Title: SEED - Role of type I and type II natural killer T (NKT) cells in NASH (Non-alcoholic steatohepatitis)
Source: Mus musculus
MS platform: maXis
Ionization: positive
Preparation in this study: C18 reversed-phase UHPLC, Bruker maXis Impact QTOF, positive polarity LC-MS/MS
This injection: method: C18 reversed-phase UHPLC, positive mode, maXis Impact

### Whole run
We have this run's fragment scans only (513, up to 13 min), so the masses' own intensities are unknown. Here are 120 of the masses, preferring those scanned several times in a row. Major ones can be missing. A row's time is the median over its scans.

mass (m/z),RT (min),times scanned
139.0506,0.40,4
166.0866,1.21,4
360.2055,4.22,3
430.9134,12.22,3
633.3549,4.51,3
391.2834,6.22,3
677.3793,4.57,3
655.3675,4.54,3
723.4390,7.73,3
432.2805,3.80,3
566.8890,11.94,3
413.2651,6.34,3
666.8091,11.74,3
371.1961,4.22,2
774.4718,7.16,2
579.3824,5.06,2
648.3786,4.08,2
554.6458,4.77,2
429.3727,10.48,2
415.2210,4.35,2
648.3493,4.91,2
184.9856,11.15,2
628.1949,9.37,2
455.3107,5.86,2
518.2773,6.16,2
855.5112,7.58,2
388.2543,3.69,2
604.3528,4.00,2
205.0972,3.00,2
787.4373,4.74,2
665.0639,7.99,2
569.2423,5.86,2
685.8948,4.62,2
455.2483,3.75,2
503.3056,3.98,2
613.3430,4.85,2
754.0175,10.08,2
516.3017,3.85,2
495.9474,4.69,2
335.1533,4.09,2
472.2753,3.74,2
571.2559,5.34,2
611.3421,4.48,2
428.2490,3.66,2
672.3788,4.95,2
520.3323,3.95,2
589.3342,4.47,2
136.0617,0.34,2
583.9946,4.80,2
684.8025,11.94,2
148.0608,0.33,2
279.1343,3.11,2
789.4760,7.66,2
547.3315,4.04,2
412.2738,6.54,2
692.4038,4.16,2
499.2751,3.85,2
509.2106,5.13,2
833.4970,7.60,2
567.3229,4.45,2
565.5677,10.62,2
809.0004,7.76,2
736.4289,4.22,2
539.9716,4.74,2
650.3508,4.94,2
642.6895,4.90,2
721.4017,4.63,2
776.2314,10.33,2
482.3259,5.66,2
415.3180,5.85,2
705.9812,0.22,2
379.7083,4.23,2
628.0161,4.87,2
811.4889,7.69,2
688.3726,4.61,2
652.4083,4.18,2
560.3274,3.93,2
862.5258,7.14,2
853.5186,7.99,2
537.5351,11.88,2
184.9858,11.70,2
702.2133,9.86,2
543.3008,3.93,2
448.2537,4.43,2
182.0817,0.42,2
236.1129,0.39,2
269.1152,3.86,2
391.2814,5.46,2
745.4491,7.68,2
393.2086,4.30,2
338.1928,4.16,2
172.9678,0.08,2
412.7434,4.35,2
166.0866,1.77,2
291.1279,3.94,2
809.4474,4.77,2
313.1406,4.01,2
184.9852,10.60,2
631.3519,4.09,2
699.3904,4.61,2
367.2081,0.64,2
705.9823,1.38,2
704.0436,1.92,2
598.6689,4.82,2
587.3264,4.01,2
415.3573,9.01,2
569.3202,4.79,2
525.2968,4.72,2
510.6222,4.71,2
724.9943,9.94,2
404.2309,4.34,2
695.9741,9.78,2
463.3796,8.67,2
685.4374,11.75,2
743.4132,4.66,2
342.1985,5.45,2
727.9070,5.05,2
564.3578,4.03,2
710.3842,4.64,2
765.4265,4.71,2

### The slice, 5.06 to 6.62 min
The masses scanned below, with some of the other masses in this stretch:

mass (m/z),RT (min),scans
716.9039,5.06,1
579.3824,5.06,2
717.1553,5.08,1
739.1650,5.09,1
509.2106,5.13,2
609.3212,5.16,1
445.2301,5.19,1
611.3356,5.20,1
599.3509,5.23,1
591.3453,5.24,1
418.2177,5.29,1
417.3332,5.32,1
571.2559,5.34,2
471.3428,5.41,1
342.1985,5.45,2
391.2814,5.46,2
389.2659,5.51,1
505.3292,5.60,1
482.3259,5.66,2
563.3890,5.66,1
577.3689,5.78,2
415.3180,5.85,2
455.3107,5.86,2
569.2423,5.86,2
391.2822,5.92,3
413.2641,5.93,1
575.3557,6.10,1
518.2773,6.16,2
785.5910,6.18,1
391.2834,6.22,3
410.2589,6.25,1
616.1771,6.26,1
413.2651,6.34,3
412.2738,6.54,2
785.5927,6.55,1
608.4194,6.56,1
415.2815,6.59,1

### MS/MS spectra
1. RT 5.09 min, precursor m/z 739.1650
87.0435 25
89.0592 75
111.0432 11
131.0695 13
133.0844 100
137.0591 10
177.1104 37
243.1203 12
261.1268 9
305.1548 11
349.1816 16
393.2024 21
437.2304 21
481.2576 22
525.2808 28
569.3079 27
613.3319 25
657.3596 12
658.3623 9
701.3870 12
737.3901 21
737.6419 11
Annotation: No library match. Ranked ion formulas (unconfirmed): C39H31O15+ 0.28. By mass alone: 89.0592 C4H9O2+, 87.0435 C4H7O2+.

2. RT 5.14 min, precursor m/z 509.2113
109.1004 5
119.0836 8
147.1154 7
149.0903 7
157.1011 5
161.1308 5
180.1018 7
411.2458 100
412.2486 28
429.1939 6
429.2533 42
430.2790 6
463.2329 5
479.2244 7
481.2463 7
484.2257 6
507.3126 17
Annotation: Ion formula C24H38NaO8S+; adduct and structure open. A better scan would help confirm this. Some main peaks are unassigned, so the spectrum may be mixed.

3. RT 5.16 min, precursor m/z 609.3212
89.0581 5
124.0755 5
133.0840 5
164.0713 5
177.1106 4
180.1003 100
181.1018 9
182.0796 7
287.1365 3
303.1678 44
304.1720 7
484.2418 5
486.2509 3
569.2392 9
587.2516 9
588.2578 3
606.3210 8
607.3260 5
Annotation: C33H45N4O7+; most likely C33H44N4O7 as [M+H]+. No structure assigned. Confidence 0.83. Class: Tetrapyrroles and derivatives.
Peak assignments:
124.0755 C7H10NO+
164.0713 C9H10NO2+
484.2418 C26H34N3O6+

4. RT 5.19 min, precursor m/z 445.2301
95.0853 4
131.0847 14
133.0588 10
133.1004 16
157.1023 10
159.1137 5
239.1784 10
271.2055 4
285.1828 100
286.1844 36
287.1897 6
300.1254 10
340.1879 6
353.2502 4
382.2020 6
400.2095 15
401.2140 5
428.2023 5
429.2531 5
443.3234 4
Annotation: C24H33N2O6+; most likely C24H32N2O6 as [M+H]+. No structure assigned. Confidence 0.72.
Peak assignments:
95.0853 C7H11+
131.0847 C10H11+
133.1004 C10H13+
157.1023 C12H13+
159.1137 C7H15N2O2+
271.2055 C19H27O+
300.1254 C17H18NO4+
382.2020 C23H28NO4+
400.2095 C23H30NO5+
428.2023 C24H30NO6+

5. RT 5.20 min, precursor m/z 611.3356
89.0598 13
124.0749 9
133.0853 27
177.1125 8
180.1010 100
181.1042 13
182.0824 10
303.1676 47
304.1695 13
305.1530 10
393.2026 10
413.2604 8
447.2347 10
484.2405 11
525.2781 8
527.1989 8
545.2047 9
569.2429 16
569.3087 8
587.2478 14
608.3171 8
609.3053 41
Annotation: C33H45N4O7+; most likely C33H44N4O7 as [M+H]+. No structure assigned. Confidence 0.76. Class: Tetrapyrroles and derivatives. The selected precursor is its M+2 isotope peak.

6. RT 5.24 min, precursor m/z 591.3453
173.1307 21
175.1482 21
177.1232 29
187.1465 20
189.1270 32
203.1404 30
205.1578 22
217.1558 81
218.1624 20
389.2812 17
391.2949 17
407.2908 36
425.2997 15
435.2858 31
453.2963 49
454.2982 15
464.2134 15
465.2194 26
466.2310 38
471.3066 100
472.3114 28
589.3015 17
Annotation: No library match. Ranked ion formulas (unconfirmed): C28H51N2O11+ 0.11.

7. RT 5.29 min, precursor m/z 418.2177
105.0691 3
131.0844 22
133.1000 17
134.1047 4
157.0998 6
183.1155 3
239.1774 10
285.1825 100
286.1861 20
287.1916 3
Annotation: Tentative composition C23H32NO6+. Confidence 0.80.
Peak assignments:
131.0844 C10H11+
133.1000 C10H13+
157.0998 C12H13+
239.1774 C18H23+
285.1825 C19H25O2+

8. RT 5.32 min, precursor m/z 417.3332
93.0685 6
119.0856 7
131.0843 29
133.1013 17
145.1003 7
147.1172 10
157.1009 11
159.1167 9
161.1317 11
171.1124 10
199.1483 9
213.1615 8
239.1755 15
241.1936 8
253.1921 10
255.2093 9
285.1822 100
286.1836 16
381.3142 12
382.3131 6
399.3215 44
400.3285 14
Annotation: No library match. No formula scored well. Losses from the precursor: H2O to 399.3215, 2 H2O to 381.3142.

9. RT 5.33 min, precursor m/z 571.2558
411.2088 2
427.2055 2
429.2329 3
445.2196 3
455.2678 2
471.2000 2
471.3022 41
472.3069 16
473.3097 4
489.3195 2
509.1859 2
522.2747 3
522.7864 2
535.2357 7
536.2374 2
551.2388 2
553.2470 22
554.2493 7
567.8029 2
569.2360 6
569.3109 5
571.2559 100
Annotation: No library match. No formula scored well. Losses from the precursor: H2O to 553.2470, 2 H2O to 535.2357.

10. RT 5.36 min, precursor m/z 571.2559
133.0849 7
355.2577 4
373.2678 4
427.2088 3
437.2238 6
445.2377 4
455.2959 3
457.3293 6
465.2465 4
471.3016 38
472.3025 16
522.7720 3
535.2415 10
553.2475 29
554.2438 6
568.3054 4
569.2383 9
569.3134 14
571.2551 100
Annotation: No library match. Ranked ion formulas (unconfirmed): C32H40KN2O5+ 0.11. Losses from the precursor: H2O to 553.2475.

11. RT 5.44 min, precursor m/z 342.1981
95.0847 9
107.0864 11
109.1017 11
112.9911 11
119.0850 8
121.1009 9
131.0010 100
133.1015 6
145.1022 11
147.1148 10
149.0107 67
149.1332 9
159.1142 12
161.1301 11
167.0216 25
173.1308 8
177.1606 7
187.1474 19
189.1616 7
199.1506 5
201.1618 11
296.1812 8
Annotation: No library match. No formula scored well. By mass alone: 149.1332 C11H17+, 107.0864 C8H11+.

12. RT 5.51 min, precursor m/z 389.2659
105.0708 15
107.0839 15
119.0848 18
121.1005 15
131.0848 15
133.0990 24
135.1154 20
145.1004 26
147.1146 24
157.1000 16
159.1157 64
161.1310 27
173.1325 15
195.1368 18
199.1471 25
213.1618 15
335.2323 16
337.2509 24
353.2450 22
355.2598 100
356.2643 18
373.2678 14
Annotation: Ion formula C24H37O4+; adduct and structure open. Confidence 1.00. Class: Steroids and steroid derivatives.
Peak assignments:
105.0708 C8H9+
107.0839 C8H11+
119.0848 C9H11+
121.1005 C9H13+
131.0848 C10H11+
135.1154 C10H15+
145.1004 C11H13+
157.1000 C12H13+
159.1157 C12H15+
161.1310 C12H17+
173.1325 C13H17+
195.1368 C12H19O2+
199.1471 C15H19+
213.1618 C16H21+
353.2450 C24H33O2+

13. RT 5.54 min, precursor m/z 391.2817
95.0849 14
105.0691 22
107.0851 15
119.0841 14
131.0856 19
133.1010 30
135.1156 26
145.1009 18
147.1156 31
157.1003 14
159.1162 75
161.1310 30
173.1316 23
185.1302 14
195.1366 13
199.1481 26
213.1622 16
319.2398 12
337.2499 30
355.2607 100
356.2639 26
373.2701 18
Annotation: C24H39O4+; most likely C24H38O4 as [M+H]+. No structure assigned. Confidence 0.76. Class: Steroids and steroid derivatives. A better scan would help confirm this.
Candidates, with the chance of each:
14% CC(CCC(=O)O)C1CCC2C3CC(=O)C4CC(O)CCC4(C)C3CCC12C as [M+H]+
6% 3beta,7beta-Dihydroxychol-5-en-24-oic Acid, CC(CCC(=O)O)C1CCC2C3C(O)C=C4CC(O)CCC4(C)C3CCC12C as [M+H]+
4% Muricholic acid, CC(CCC(=O)O)C1CCC2C3C(O)C(O)C4CC(O)CCC4(C)C3CCC12C as [M+H-H2O]+
3% 12alpha-hydroxy-3-oxo-5beta-cholan-24-oate, CC(CCC(=O)O)C1CCC2C3CCC4CC(=O)CCC4(C)C3CC(O)C12C as [M+H]+
73% none of these
Peak assignments:
95.0849 C7H11+
105.0691 C8H9+
107.0851 C8H11+
119.0841 C9H11+
131.0856 C10H11+
133.1010 C10H13+
135.1156 C10H15+
145.1009 C11H13+
147.1156 C11H15+
157.1003 C12H13+
159.1162 C12H15+
161.1310 C12H17+
173.1316 C13H17+
195.1366 C12H19O2+
199.1481 C15H19+
213.1622 C16H21+
319.2398 C24H31+
337.2499 C24H33O+
355.2607 C24H35O2+
373.2701 C24H37O3+

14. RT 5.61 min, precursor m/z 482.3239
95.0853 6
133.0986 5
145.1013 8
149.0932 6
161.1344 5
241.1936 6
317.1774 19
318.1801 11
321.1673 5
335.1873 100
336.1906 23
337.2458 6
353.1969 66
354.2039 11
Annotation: Tentative composition C27H48NO4S+. A better scan would help confirm this. Some main peaks are unassigned, so the spectrum may be mixed.

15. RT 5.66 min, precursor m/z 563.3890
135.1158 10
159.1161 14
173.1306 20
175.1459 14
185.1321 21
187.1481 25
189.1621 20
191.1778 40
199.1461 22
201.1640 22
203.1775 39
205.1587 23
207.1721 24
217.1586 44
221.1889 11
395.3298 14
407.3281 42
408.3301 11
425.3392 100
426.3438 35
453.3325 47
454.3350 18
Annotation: C33H55O7+; most likely C33H54O7 as [M+H]+. No structure assigned. Confidence 0.83.
Peak assignments:
135.1158 C10H15+
159.1161 C12H15+
173.1306 C13H17+
185.1321 C14H17+
187.1481 C14H19+
189.1621 C14H21+
191.1778 C14H23+
199.1461 C15H19+
201.1640 C15H21+
203.1775 C15H23+
205.1587 C14H21O+
207.1721 C14H23O+
217.1586 C15H21O+
221.1889 C15H25O+
395.3298 C28H43O+
425.3392 C29H45O2+
453.3325 C30H45O3+

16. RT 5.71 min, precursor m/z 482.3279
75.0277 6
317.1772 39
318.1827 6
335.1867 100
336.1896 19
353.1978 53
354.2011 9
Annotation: Tentative composition C27H48NO4S+. Some main peaks are unassigned, so the spectrum may be mixed.

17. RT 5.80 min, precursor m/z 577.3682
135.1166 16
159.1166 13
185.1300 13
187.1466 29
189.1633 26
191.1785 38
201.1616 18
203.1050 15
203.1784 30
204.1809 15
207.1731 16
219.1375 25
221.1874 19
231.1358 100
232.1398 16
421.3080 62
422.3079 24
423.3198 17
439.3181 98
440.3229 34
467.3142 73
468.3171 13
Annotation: C33H53O8+; most likely C33H52O8 as [M+H]+. No structure assigned. Confidence 0.87. Class: Prenol lipids. A better scan would help confirm this.
Peak assignments:
135.1166 C10H15+
159.1166 C12H15+
187.1466 C14H19+
189.1633 C14H21+
191.1785 C14H23+
201.1616 C15H21+
203.1050 C13H15O2+
203.1784 C15H23+
207.1731 C14H23O+
219.1375 C14H19O2+
231.1358 C15H19O2+
439.3181 C29H43O3+
467.3142 C30H43O4+

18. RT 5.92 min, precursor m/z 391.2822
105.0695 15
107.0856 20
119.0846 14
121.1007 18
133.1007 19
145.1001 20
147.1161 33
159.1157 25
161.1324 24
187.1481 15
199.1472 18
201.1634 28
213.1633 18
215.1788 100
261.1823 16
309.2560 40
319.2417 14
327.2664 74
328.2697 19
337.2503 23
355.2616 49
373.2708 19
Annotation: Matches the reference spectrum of 12-Ketolithocholic acid. Formula C24H38O4, ion [M+H]+, structure C1CC2(C)C(CCC3C2CC(=O)C2(C)C(C(C)CCC(=O)O)CCC32)CC1O. Class: Lipids and lipid-like molecules / Steroids and steroid derivatives.
Peak assignments:
105.0695 C8H9+
107.0856 C8H11+
119.0846 C9H11+
121.1007 C9H13+
133.1007 C10H13+
145.1001 C11H13+
147.1161 C11H15+
159.1157 C12H15+
161.1324 C12H17+
187.1481 C14H19+
199.1472 C15H19+
201.1634 C15H21+
213.1633 C16H21+
215.1788 C16H23+
261.1823 C17H25O2+
309.2560 C23H33+
319.2417 C24H31+
327.2664 C23H35O+
337.2503 C24H33O+
355.2616 C24H35O2+
373.2708 C24H37O3+

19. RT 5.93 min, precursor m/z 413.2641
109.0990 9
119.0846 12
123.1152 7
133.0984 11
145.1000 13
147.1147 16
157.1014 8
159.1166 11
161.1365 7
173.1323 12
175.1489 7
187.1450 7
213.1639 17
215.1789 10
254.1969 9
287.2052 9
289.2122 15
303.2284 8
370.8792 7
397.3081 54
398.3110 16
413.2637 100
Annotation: Appears at about the same time as scan 18, and together they fit one molecule, C24H38O4, as [M+H]+ there and [M+Na]+ here. So this ion is probably C24H38NaO4+.
Peak assignments:
157.1014 C12H13+
159.1166 C12H15+
175.1489 C13H19+
289.2122 C17H30NaO2+
303.2284 C18H32NaO2+
413.2637 C24H38NaO4+ (precursor)

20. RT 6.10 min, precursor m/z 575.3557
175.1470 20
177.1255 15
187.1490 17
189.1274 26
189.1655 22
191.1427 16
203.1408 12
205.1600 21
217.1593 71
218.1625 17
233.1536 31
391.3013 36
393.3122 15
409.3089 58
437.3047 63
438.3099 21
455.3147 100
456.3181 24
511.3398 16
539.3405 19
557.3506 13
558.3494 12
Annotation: C33H51O8+; most likely C33H50O8 as [M+H]+. No structure assigned. Confidence 0.89.
Peak assignments:
175.1470 C13H19+
177.1255 C12H17O+
187.1490 C14H19+
189.1274 C13H17O+
189.1655 C14H21+
191.1427 C13H19O+
203.1408 C14H19O+
205.1600 C14H21O+
217.1593 C15H21O+
233.1536 C15H21O2+
393.3122 C28H41O+
409.3089 C28H41O2+
437.3047 C29H41O3+
455.3147 C29H43O4+
511.3398 C32H47O5+
539.3405 C33H47O6+
557.3506 C33H49O7+

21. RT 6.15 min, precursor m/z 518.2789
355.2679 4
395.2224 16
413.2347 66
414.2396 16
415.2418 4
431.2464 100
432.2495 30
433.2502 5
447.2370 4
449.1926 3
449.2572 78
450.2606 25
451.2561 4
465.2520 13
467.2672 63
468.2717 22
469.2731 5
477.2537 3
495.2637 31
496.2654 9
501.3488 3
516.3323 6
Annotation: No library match. Ranked ion formulas (unconfirmed): C25H44NO8S+ 0.10.

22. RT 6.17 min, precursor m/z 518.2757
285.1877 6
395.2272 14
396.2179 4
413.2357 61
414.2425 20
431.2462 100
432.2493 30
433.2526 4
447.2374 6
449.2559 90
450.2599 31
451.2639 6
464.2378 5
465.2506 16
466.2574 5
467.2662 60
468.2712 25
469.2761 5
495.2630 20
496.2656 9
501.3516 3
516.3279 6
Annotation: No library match. Ranked ion formulas (unconfirmed): C28H40NO8+ 0.26.

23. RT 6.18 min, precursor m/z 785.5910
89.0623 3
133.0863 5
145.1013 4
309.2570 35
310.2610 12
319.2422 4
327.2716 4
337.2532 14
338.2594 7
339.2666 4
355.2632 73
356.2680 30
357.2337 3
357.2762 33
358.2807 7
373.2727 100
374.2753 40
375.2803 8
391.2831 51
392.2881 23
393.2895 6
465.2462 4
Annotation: Tentative composition C48H81O8+. Confidence 0.58.
Peak assignments:
309.2570 C23H33+
337.2532 C24H33O+
339.2666 C24H35O+
355.2632 C24H35O2+
357.2762 C24H37O2+
373.2727 C24H37O3+
391.2831 C24H39O4+
465.2462 C25H37O8+

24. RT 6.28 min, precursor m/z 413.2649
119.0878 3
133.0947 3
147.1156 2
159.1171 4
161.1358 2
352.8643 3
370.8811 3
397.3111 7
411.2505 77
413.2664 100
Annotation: Tentative composition C24H38NaO4+. A better scan would help confirm this.

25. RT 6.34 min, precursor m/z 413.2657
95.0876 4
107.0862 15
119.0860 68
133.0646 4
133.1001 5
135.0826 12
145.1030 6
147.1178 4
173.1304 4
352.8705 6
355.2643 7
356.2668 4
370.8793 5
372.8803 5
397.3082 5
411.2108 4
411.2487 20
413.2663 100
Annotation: Tentative composition C24H38NaO4+. Confidence 0.81.
Candidates for C24H38O4 [M+Na]+, with the chance of each:
21% Apocholic acid, CC(CCC(=O)O)C1CCC2=C3CCC4CC(O)CCC4(C)C3CC(O)C21C
18% 7alpha-hydroxy-3-oxo-5beta-cholan-24-oate, CC(CCC(=O)O)C1CCC2C3C(O)CC4CC(=O)CCC4(C)C3CCC12C
13% CC(CCC(=O)O)C1CCC2C3CC(=O)C4CC(O)CCC4(C)C3CCC12C
5% 3beta-Hydroxy-11-oxo-5beta-cholan-24-oic Acid, CC(CCC(=O)O)C1CCC2C3CCC4CC(O)CCC4(C)C3C(=O)CC12C
43% none of these
Peak assignments:
107.0862 C8H11+
119.0860 C9H11+
133.0646 C9H9O+
145.1030 C11H13+
147.1178 C11H15+
413.2663 C24H38NaO4+ (precursor)

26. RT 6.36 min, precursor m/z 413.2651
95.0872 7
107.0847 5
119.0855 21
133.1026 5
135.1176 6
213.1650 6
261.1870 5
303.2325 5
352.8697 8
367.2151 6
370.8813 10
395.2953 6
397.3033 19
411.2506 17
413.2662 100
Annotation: Tentative composition C24H38NaO4+. A better scan would help confirm this.

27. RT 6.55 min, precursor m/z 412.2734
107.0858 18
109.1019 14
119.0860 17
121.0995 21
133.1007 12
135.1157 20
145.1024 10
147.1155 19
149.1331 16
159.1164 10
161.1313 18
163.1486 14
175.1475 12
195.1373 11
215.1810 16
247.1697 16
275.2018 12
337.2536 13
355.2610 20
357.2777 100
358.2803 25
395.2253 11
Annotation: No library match. No formula scored well. By mass alone: 149.1331 C11H17+, 109.1019 C8H13+.

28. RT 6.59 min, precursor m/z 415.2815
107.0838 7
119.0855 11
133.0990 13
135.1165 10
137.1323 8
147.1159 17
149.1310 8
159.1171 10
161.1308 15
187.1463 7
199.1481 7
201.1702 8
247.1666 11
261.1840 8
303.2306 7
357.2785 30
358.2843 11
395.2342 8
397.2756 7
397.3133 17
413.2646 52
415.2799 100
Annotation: Ion formula C24H40NaO4+; adduct and structure open. Confidence 1.00. Class: Steroids and steroid derivatives.
Peak assignments:
119.0855 C9H11+
135.1165 C10H15+
137.1323 C10H17+
159.1171 C12H15+
397.2756 C24H38NaO3+
415.2799 C24H40NaO4+ (precursor)

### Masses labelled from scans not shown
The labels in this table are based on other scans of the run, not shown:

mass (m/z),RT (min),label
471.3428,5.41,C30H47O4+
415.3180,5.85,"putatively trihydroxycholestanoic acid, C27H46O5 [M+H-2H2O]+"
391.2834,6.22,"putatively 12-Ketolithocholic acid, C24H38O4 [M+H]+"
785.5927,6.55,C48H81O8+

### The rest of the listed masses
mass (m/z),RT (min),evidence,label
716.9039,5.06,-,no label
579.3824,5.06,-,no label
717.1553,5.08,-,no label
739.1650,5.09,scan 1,no label
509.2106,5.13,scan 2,probably C24H38NaO8S+ (the spectrum may be mixed)
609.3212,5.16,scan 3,probably C33H44N4O7 [M+H]+
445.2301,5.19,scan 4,probably C24H32N2O6 [M+H]+
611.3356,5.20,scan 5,perhaps an isotope peak of C33H45N4O7+
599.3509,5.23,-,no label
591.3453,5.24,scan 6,no label
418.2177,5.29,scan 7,tentatively C23H32NO6+
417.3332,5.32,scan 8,no label
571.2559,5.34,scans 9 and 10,no label
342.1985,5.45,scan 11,no label
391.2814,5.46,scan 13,probably C24H38O4 [M+H]+
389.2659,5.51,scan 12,C24H37O4+
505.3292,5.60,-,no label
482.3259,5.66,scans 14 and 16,tentatively C27H48NO4S+ (the spectrum may be mixed)
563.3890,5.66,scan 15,probably C33H54O7 [M+H]+
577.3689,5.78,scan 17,probably C33H52O8 [M+H]+
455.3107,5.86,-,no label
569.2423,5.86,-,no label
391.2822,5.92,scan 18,"putatively 12-Ketolithocholic acid, C24H38O4 [M+H]+"
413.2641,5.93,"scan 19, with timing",probably [M+Na]+ of the molecule that gives 391.2822 (putatively 12-Ketolithocholic acid)
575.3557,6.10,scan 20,probably C33H50O8 [M+H]+
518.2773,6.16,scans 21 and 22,no label
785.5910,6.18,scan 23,tentatively C48H81O8+
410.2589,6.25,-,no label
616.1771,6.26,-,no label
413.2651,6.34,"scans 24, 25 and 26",tentatively C24H38NaO4+
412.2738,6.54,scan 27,no label
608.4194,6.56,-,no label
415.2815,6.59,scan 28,C24H40NaO4+

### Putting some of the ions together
- At 5.92 min, 2 masses probably come from one molecule, putatively 12-Ketolithocholic acid (C24H38O4): 391.2822 [M+H]+ and 413.2641 [M+Na]+.